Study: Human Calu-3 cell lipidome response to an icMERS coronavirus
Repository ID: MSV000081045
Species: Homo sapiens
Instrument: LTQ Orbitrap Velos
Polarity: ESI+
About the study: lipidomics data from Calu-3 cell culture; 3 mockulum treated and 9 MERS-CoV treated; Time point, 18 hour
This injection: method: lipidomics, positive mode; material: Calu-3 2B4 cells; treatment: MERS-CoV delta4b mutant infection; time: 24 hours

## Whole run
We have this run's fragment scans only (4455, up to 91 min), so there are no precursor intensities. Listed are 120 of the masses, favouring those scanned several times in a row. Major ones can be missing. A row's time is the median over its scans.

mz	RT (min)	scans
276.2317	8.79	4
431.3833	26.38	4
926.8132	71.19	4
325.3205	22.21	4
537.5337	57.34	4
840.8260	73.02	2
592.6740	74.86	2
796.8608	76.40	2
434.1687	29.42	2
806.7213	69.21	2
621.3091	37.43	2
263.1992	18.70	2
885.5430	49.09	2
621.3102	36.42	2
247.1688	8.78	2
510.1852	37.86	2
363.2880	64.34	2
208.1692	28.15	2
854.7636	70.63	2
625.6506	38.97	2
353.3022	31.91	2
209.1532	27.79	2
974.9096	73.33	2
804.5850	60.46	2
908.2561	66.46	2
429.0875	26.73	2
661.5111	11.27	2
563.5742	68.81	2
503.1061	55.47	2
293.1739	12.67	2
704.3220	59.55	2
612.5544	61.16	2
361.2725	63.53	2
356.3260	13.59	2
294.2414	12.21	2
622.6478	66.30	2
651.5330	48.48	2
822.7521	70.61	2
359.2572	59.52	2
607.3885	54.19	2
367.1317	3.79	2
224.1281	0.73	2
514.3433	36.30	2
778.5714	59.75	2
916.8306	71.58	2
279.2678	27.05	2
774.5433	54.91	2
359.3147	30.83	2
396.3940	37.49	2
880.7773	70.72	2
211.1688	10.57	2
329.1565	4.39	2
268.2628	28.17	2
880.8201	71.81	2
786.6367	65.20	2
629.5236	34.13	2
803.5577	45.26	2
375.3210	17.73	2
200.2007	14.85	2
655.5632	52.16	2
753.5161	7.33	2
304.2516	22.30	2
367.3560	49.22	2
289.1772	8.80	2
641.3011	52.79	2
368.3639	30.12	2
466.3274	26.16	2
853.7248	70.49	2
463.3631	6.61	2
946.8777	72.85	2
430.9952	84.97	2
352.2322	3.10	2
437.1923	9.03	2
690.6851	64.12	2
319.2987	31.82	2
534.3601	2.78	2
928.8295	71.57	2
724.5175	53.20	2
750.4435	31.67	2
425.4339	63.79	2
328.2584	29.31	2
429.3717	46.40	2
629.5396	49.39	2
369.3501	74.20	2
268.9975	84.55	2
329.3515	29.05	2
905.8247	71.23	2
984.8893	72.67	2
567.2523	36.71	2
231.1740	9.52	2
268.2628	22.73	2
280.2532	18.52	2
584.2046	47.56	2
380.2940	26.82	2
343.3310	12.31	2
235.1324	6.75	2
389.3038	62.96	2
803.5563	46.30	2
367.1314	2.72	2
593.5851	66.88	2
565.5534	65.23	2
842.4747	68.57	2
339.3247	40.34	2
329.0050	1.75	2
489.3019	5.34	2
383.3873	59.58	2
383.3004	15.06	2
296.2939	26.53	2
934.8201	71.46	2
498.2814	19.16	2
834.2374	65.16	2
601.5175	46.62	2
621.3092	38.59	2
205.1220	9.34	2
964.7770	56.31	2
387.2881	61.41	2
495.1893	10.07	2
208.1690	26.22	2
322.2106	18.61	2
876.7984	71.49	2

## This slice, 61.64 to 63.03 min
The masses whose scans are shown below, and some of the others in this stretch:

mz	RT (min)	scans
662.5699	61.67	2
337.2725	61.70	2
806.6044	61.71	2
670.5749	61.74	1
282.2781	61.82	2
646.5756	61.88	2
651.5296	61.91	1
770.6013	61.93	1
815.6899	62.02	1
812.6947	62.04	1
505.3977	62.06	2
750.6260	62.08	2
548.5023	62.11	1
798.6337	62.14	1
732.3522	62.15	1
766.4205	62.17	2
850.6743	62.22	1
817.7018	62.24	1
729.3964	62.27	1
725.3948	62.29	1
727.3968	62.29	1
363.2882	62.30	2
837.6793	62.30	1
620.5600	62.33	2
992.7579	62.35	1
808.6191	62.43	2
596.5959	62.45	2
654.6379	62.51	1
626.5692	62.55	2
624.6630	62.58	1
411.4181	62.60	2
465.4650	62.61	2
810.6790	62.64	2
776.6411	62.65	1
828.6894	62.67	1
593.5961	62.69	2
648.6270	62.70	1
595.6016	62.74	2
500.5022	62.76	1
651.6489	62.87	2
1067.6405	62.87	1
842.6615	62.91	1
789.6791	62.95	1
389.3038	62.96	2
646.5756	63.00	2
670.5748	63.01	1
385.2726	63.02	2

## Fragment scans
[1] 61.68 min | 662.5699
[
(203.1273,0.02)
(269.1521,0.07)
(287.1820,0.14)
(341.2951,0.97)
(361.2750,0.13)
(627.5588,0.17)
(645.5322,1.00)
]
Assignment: Tentative composition C41H76NO5+. A better scan would help confirm this.

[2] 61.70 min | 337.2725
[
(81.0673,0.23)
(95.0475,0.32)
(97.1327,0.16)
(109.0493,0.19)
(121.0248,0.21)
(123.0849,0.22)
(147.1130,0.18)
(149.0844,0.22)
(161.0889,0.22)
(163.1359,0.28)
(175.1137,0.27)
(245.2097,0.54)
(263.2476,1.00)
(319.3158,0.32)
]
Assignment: Tentative composition C21H37O3+.

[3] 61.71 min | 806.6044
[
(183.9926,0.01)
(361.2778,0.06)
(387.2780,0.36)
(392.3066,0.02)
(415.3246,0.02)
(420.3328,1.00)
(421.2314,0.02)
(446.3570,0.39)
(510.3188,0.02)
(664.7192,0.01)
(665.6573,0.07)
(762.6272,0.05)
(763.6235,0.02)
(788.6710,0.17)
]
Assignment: Ion formula C47H85NO7P+; adduct and structure open. A better scan would help confirm this.

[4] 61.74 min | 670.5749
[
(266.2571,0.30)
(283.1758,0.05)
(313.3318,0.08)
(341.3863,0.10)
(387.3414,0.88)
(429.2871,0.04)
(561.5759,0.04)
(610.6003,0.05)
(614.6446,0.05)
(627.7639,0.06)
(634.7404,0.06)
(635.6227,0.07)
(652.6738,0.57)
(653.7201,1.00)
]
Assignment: Tentative composition C43H76NO4+.

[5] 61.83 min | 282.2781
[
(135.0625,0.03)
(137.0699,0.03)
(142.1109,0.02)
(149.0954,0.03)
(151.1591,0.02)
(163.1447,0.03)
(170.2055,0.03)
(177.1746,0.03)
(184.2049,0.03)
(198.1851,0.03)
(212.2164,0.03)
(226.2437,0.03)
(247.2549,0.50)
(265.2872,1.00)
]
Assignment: Tentative composition C18H36NO+. Much of the strong signal is not assigned to this ion.

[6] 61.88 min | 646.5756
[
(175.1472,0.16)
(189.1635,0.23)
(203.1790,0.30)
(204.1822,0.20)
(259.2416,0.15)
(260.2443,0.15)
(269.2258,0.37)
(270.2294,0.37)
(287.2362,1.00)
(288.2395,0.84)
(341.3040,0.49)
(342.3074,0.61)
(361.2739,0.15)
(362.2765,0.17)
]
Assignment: Tentative composition C41H76NO4+.

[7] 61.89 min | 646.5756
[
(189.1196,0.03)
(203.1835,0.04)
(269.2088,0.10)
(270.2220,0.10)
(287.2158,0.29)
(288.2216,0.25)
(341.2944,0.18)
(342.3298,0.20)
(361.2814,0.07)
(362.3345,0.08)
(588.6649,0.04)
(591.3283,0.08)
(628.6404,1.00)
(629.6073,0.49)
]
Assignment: Tentative composition C41H76NO4+. A better scan would help confirm this. Much of the strong signal is not assigned to this ion.

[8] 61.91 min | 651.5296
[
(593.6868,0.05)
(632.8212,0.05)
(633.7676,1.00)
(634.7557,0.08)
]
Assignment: Tentative composition C41H72NaO4+. Another ion of the same compound would help confirm this.

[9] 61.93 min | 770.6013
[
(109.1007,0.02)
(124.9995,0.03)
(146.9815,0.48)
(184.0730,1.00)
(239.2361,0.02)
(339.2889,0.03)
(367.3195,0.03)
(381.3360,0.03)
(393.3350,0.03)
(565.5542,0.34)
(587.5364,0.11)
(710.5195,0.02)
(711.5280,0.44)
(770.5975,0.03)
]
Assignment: Mass differences fit C3H9N to 711.5280. Tentative composition C42H86NNaO7P+. Estimated probability 0.81.

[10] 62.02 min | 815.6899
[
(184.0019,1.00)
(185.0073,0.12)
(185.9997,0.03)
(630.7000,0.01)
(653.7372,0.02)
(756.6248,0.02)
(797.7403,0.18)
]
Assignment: Tentative composition C47H94N2O6P+. The selected precursor is its M+2 isotope peak.

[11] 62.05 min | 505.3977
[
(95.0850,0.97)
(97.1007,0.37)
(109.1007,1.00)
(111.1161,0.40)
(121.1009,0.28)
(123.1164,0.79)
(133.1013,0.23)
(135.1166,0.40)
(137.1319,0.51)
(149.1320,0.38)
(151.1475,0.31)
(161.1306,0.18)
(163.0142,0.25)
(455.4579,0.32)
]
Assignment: Tentative composition C30H53N2O4+. A better scan would help confirm this. Estimated probability 0.73.

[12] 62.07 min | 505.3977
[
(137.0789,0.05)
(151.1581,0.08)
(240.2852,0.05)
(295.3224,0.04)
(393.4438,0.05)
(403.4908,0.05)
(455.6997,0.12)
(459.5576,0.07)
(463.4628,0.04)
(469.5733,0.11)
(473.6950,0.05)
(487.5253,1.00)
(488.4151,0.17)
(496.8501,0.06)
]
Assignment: Tentative composition C30H53N2O4+. A better scan would help confirm this.

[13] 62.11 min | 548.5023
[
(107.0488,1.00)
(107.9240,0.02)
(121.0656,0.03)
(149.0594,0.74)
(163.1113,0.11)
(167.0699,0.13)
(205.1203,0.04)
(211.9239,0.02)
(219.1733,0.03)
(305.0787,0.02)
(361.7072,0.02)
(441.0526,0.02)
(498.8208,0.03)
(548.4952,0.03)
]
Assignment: Likely Irganox 1076, CCCCCCCCCCCCCCCCCCOC(=O)CCc1cc(C(C)(C)C)c(O)c(C(C)(C)C)c1 or a close isomer (C35H62O3, [M+NH4]+). Estimated probability 0.81.

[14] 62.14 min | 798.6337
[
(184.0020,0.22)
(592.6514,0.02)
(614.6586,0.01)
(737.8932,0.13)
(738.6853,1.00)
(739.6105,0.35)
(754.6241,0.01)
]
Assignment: Tentative composition C46H89NO7P+. A better scan would help confirm this. Much of the strong signal is not assigned to this ion.

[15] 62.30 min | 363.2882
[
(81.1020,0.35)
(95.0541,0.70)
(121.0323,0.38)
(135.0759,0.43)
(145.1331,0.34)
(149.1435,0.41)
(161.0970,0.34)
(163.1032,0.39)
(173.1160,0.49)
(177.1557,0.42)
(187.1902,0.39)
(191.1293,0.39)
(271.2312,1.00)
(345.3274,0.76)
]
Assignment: Ion formula C23H39O3+; adduct and structure open. A better scan would help confirm this.

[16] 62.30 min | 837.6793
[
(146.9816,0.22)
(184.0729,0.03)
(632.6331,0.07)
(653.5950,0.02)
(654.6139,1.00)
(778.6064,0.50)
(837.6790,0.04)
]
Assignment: Mass differences fit C3H9N to 778.6064. Probably SM 42:1;O2, C47H95N2O6P, as [M+Na]+. Estimated probability 0.83.

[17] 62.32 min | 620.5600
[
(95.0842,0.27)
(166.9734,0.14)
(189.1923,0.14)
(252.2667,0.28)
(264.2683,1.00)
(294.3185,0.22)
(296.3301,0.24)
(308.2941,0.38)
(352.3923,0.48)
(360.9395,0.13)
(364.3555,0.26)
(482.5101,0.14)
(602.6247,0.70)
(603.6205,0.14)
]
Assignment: Tentative composition C39H74NO4+. Estimated probability 0.71.

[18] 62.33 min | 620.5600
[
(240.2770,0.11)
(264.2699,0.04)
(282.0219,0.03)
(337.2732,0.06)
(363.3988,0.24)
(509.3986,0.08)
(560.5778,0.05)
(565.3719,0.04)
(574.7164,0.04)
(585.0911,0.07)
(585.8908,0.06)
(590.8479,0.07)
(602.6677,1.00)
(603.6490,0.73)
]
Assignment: Tentative composition C39H74NO4+.

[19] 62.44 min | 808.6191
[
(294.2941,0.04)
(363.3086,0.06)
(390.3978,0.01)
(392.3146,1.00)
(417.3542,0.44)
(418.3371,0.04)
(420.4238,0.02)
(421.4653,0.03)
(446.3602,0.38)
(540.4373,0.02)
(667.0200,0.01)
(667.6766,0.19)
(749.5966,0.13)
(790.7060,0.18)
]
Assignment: Tentatively the lipid PE 42:3 (C47H88NO8P, [M+H-H2O]+). Estimated probability 0.58.

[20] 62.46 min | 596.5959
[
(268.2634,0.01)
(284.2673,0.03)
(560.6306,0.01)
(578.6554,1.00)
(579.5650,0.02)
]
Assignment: Tentative composition C38H78NO3+. Much of the strong signal is not assigned to this ion.

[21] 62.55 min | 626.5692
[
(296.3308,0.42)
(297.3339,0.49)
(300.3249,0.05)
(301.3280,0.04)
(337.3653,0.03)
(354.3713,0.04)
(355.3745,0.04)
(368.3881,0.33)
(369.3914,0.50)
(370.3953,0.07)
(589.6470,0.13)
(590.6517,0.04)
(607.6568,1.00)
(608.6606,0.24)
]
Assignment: Tentative composition C38H76NO5+.

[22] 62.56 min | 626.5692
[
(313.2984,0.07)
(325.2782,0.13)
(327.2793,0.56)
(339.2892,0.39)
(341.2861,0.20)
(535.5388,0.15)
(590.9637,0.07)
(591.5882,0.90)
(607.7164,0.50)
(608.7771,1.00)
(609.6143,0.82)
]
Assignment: Tentative composition C38H76NO5+.

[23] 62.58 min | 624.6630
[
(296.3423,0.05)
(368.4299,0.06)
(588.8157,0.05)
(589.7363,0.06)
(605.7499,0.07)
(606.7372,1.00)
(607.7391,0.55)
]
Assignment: Ion formula C41H86NO2+; adduct and structure open. A better scan would help confirm this.

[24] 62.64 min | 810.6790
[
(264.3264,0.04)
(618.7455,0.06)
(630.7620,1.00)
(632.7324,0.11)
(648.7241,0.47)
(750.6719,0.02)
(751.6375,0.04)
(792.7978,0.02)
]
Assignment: Ion formula C48H92NO8+; adduct and structure open. A better scan would help confirm this. Much of the strong signal is not assigned to this ion.

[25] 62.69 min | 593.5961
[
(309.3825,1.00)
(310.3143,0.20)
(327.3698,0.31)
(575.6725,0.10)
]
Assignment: Tentative composition C38H77N2O2+. A better scan would help confirm this. Much of the strong signal is not assigned to this ion.

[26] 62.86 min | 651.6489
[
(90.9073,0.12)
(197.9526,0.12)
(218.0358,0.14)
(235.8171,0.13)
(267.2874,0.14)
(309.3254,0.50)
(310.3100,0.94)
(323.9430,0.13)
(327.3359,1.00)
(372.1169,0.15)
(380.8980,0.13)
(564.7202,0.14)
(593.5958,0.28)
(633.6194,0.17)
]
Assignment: Likely inorganic or metal-containing ion. A better scan would help confirm this. Estimated probability 0.78.

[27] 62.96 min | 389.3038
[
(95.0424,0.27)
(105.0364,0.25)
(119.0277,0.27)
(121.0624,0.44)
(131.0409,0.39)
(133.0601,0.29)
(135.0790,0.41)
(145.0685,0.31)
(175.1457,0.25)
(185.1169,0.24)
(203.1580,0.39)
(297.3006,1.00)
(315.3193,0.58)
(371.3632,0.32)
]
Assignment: Tentative composition C25H41O3+. Much of the strong signal is not assigned to this ion.

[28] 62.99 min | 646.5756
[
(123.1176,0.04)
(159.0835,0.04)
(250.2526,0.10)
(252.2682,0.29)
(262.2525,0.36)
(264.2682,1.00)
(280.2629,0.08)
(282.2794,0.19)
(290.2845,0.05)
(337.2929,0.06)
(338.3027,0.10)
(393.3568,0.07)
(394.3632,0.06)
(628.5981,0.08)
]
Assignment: Tentative composition C41H76NO4+. Estimated probability 0.64.
Ranked candidates for C41H75NO4 [M+H]+: 0.13 CCCCCCCCCCCCCC=CC(O)C(CO)NC(=O)CCCCCCCCCCCCc1oc(CCCCC)cc1C (in silico) | 0.87 other

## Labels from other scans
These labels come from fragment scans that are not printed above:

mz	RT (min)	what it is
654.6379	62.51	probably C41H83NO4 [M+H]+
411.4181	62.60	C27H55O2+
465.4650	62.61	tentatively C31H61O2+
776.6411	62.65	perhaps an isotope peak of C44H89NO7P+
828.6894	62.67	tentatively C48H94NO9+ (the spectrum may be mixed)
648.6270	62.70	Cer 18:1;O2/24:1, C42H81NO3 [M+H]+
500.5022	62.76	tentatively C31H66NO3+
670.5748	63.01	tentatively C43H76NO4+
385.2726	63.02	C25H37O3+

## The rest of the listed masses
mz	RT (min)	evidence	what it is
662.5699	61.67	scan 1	tentatively C41H76NO5+
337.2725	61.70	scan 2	tentatively C21H37O3+
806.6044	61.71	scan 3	probably C47H85NO7P+
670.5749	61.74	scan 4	tentatively C43H76NO4+
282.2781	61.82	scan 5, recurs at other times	tentatively C18H36NO+ (the spectrum may be mixed) (perhaps background, or a peak's tail)
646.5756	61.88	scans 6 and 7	tentatively C41H76NO4+
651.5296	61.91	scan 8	tentatively C41H72NaO4+
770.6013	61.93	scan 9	tentatively C42H86NNaO7P+
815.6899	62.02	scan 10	perhaps an isotope peak of C47H94N2O6P+
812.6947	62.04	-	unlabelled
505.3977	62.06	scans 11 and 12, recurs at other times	tentatively C30H53N2O4+ (perhaps background, or a peak's tail)
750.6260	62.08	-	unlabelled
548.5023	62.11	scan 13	likely Irganox 1076 or an isomer, C35H62O3 [M+NH4]+, usually a lab contaminant
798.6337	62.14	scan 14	tentatively C46H89NO7P+ (the spectrum may be mixed)
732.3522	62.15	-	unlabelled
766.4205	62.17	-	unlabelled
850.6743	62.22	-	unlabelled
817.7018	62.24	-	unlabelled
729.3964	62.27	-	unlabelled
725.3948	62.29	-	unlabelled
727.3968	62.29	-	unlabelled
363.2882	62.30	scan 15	probably C23H39O3+
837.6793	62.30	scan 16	likely SM 42:1;O2, C47H95N2O6P [M+Na]+
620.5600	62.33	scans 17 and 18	tentatively C39H74NO4+
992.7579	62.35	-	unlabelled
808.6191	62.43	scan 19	tentatively PE 42:3, C47H88NO8P [M+H-H2O]+
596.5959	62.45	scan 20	tentatively C38H78NO3+ (the spectrum may be mixed)
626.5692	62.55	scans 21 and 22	tentatively C38H76NO5+
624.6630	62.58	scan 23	probably C41H86NO2+
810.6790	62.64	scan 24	probably C48H92NO8+ (the spectrum may be mixed)
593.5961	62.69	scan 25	tentatively C38H77N2O2+ (the spectrum may be mixed)
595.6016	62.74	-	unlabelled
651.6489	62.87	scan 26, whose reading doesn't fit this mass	unlabelled
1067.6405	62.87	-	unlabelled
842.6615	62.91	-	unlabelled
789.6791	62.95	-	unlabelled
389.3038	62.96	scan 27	tentatively C25H41O3+ (the spectrum may be mixed)
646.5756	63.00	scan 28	tentatively C41H76NO4+